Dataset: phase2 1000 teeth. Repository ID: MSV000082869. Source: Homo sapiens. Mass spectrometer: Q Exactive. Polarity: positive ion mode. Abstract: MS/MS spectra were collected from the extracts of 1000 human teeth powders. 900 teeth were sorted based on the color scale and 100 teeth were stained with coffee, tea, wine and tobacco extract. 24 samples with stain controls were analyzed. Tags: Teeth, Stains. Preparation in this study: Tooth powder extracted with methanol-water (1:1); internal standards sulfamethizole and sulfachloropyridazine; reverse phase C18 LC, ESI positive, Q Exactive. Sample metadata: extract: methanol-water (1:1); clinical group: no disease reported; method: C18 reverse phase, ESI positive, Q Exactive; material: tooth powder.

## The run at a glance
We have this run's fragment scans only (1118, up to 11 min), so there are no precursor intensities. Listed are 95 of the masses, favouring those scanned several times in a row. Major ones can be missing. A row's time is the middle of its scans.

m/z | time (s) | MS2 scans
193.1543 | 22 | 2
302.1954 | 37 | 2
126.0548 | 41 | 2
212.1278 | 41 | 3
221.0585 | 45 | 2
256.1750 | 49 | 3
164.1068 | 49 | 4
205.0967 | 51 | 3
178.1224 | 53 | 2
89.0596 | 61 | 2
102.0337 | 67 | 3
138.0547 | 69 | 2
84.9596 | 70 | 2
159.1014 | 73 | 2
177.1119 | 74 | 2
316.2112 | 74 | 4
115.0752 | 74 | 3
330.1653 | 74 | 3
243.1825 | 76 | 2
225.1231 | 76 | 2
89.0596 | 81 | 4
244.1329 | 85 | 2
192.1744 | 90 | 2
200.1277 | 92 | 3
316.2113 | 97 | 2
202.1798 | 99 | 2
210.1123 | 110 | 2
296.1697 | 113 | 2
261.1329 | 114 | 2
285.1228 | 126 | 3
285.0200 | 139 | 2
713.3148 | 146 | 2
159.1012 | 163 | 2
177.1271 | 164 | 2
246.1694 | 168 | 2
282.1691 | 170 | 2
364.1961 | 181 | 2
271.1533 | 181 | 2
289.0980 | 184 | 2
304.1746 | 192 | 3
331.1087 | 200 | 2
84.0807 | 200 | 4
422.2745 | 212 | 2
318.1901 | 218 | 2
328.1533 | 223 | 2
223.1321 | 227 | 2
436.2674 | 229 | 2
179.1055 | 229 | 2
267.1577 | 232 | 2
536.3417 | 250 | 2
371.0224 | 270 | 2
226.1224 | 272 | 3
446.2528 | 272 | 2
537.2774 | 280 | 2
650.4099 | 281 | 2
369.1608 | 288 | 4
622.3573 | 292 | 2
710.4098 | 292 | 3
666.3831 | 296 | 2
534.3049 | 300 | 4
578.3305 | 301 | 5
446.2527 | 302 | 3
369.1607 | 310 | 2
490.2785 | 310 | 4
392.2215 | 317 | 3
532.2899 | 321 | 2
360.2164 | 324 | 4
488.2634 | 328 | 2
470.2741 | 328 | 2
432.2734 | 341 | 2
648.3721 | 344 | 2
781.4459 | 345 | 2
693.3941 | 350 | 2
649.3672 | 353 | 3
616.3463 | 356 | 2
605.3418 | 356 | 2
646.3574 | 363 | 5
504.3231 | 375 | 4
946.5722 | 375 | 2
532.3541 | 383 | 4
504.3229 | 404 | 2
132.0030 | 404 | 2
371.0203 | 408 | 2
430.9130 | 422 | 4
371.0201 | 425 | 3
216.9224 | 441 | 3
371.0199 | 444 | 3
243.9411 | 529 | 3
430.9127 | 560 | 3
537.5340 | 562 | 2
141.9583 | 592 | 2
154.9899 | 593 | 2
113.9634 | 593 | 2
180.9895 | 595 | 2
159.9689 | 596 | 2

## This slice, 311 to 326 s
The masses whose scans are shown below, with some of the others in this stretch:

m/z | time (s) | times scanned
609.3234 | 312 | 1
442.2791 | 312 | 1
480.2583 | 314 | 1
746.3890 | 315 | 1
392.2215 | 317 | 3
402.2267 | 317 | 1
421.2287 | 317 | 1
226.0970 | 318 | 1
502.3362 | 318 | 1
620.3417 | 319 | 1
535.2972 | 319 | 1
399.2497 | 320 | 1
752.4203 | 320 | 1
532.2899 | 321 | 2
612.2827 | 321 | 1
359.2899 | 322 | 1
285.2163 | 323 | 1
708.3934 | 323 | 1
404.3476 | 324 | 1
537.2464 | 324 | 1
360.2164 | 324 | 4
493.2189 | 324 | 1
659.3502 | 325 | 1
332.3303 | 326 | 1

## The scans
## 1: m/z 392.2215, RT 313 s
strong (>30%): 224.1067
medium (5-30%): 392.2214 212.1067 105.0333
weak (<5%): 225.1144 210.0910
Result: The ion is C25H30NO3+.
Assigned peaks:
392.2214 = precursor
224.1067 = C15H14NO+
212.1067 = C14H14NO+
105.0333 = C7H5O+

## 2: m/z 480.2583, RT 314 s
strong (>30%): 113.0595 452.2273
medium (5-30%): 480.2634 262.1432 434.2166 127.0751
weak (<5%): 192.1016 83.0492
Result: Ion formula probably C25H38NO8+.
Assigned peaks:
480.2634 = precursor
452.2273 = C23H34NO8+ loss of C2H4
434.2166 = C23H32NO7+ loss of C2H6O
262.1432 = C15H20NO3+
127.0751 = C7H11O2+
113.0595 = C6H9O2+

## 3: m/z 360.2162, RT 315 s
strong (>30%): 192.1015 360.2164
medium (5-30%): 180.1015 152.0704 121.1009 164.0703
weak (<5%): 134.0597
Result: The ion is C21H30NO4+.
Assigned peaks:
360.2164 = precursor
192.1015 = C11H14NO2+
180.1015 = C10H14NO2+
164.0703 = C9H10NO2+
152.0704 = C8H10NO2+
121.1009 = C9H13+

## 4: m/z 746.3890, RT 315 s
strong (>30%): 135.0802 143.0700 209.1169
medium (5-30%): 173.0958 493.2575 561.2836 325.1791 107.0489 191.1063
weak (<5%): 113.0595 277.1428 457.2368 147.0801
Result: Fragments with one fitting formula: 143.0700 C7H11O3+, 135.0802 C9H11O+, 107.0489 C7H7O+. Formula candidates: C43H56NO10+ 0.47.

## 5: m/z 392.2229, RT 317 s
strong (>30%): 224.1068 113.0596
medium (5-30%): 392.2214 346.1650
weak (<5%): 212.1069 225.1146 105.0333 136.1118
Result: The ion is C25H30NO3+. Likely class: Benzene and substituted derivatives.
Assigned peaks:
392.2214 = precursor
224.1068 = C15H14NO+
113.0596 = C6H9O2+

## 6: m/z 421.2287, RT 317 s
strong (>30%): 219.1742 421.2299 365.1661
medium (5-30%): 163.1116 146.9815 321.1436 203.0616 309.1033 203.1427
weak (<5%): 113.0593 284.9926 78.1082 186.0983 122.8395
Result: The ion is C27H34O2P+.

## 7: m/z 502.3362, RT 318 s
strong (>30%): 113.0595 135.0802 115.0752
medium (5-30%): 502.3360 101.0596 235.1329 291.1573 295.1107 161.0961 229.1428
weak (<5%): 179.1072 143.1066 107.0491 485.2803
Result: Formula candidates: C26H48NO8+ 0.70. Under C26H48NO8+: assigned ions: 235.1329 C14H19O3+, 229.1428 C12H21O4+, 161.0961 C11H13O+, 135.0802 C9H11O+, 115.0752 C6H11O2+, 113.0595 C6H9O2+, 101.0596 C5H9O2+.

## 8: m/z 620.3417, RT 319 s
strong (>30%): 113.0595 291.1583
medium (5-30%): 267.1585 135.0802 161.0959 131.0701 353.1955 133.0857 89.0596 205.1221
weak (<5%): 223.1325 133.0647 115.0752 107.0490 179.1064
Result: Ion C33H50NO10+, likely [M+NH4]+ of C33H46O10; structure open.
Assigned peaks:
353.1955 = C19H29O6+
291.1583 = C17H23O4+
267.1585 = C15H23O4+
205.1221 = C13H17O2+
161.0959 = C11H13O+
135.0802 = C9H11O+
133.0857 = C6H13O3+
131.0701 = C6H11O3+
113.0595 = C6H9O2+
89.0596 = C4H9O2+

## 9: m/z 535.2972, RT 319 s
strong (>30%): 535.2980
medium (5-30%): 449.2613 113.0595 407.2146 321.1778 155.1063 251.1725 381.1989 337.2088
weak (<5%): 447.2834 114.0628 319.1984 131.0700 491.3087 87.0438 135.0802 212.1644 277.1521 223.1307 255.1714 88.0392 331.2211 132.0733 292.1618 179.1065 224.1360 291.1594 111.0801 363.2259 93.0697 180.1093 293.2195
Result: Ion formula probably C26H44N2NaO8+. Another ion of the same compound would help confirm this.
Assigned peaks:
535.2980 = precursor
491.3087 = C25H44N2NaO6+ loss of CO2
449.2613 = C22H38N2NaO6+ loss of C4H6O2
407.2146 = C19H32N2NaO6+
381.1989 = C17H30N2NaO6+
363.2259 = C18H32N2NaO4+
337.2088 = C16H30N2NaO4+
321.1778 = C15H26N2NaO4+
319.1984 = C16H28N2NaO3+
291.1594 = C17H23O4+
277.1521 = C13H22N2NaO3+
255.1714 = C16H24NaO+
251.1725 = C12H24N2NaO2+
223.1307 = C11H20NaO3+
212.1644 = C12H22NO2+
179.1065 = C11H15O2+
155.1063 = C9H15O2+
135.0802 = C9H11O+
131.0700 = C6H11O3+
113.0595 = C6H9O2+
111.0801 = C7H11O+
93.0697 = C7H9+
88.0392 = C3H6NO2+
87.0438 = C4H7O2+

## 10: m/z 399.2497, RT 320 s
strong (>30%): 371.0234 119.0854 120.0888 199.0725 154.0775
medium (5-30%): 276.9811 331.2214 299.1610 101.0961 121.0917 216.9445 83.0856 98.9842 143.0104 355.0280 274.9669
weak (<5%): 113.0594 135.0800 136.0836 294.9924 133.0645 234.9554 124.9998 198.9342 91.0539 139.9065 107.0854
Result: Ion formula probably C18H40O7P+.

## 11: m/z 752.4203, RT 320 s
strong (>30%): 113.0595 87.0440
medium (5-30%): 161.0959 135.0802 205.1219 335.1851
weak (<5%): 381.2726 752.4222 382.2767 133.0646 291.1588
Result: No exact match. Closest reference: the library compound, C=C(C)C(=O)OCCOCCOCCOCCOCCOc1ccc(C(C)(C)c2ccc(OCCOCCOCCOCCOCCOC(=O)C(=C)C)cc2)cc1 ([M+NH4]+ 822.4634), shifted by -70.0419 (-C4H6O). 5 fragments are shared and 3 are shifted. That gives C39H58O13 ([M+NH4]+). Treat the relationship as a lead only.
Assigned peaks:
752.4222 = precursor
335.1851 = C19H27O5+
291.1588 = C17H23O4+
205.1219 = C13H17O2+
161.0959 = C11H13O+
135.0802 = C9H11O+
113.0595 = C6H9O2+
87.0440 = C4H7O2+

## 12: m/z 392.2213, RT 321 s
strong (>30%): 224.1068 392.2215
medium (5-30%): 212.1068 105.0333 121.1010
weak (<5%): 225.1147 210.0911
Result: The ion is C25H30NO3+.
Assigned peaks:
392.2215 = precursor
224.1068 = C15H14NO+
212.1068 = C14H14NO+
121.1010 = C9H13+
105.0333 = C7H5O+

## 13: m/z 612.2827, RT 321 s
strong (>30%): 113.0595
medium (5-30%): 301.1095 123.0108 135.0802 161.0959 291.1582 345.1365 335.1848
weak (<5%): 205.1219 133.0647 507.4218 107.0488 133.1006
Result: Ion formula probably C30H46NO10S+.
Assigned peaks:
345.1365 = C16H25O6S+
335.1848 = C19H27O5+
301.1095 = C14H21O5S+
291.1582 = C17H23O4+
161.0959 = C11H13O+
135.0802 = C9H11O+
123.0108 = C3H7O3S+
113.0595 = C6H9O2+

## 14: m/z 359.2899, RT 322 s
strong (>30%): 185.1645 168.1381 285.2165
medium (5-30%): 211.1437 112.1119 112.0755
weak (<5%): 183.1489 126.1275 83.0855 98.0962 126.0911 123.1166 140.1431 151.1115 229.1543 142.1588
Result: Ion C19H39N2O4+, likely [M+H]+ of C19H38N2O4; structure open.
Chance of each structure for C19H38N2O4 [M+H]+:
butyl N-[9-(butoxycarbonylamino)nonyl]carbamate, CCCCOC(=O)NCCCCCCCCCNC(=O)OCCCC (24%)
something else (76%)
Assigned peaks:
285.2165 = C15H29N2O3+ loss of C4H10O
185.1645 = C10H21N2O+
183.1489 = C10H19N2O+
168.1381 = C10H18NO+
112.1119 = C7H14N+
112.0755 = C6H10NO+

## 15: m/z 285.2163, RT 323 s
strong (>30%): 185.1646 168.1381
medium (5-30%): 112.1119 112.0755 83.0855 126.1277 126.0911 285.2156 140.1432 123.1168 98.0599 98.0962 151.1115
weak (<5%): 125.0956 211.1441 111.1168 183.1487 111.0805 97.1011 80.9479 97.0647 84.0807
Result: Ion C15H29N2O3+, likely [M+H]+ of C15H28N2O3; structure open.
Assigned peaks:
285.2156 = precursor
185.1646 = C10H21N2O+
168.1381 = C10H18NO+
151.1115 = C10H15O+
140.1432 = C9H18N+
126.1277 = C8H16N+
126.0911 = C7H12NO+
123.1168 = C9H15+
112.1119 = C7H14N+
112.0755 = C6H10NO+
98.0962 = C6H12N+
98.0599 = C5H8NO+
83.0855 = C6H11+

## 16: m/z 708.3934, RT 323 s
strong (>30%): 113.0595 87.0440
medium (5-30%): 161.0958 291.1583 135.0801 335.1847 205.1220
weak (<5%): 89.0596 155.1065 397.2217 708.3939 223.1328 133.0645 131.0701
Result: Ion formula probably C37H58NO12+.
Assigned peaks:
708.3939 = precursor
335.1847 = C19H27O5+
291.1583 = C17H23O4+
205.1220 = C13H17O2+
161.0958 = C11H13O+
135.0801 = C9H11O+
113.0595 = C6H9O2+
87.0440 = C4H7O2+

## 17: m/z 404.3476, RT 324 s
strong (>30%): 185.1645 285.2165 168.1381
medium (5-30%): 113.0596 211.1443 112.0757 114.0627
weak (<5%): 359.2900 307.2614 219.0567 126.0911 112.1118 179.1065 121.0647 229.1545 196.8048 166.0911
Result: Formula candidates: C21H46N3O4+ 0.51. Under C21H46N3O4+: assigned product ions: 211.1443 C11H19N2O2+, 185.1645 C10H21N2O+, 168.1381 C10H18NO+, 113.0596 C6H9O2+, 112.0757 C6H10NO+.

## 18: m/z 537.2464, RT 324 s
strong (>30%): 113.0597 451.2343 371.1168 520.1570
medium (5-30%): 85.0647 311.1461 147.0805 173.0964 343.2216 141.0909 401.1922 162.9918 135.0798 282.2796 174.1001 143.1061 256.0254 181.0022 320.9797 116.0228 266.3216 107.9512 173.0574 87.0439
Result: Fragments with one fitting formula: 143.1061 C8H15O2+, 141.0909 C8H13O2+, 113.0597 C6H9O2+, 87.0439 C4H7O2+, 85.0647 C5H9O+.

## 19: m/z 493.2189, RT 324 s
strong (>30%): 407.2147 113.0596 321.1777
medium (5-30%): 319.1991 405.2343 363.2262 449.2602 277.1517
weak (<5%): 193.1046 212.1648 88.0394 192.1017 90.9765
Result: The ion is C27H34NaO7+. Another ion of the same compound would help confirm this.

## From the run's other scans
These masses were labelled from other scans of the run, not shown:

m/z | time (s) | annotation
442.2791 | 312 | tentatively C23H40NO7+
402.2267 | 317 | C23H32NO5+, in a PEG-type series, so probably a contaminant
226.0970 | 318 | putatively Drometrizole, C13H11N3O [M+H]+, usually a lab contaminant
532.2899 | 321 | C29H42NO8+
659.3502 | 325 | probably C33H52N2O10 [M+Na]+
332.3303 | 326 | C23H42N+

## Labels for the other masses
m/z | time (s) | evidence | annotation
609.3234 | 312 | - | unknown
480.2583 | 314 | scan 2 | tentatively C25H38NO8+
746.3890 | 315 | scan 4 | unknown
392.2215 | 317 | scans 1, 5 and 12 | C25H30NO3+
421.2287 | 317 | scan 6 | probably C27H34O2P+
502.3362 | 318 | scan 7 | unknown
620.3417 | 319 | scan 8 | probably C33H46O10 [M+NH4]+
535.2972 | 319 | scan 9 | tentatively C26H44N2NaO8+
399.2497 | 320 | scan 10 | tentatively C18H40O7P+
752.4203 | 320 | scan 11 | probably C39H58O13 [M+NH4]+
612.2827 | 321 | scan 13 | tentatively C30H46NO10S+
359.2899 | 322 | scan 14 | probably C19H38N2O4 [M+H]+
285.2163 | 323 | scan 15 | probably C15H28N2O3 [M+H]+
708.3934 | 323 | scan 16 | tentatively C37H58NO12+
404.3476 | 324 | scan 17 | unknown
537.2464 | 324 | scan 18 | unknown
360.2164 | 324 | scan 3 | C21H30NO4+
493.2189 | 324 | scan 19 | probably C27H34NaO7+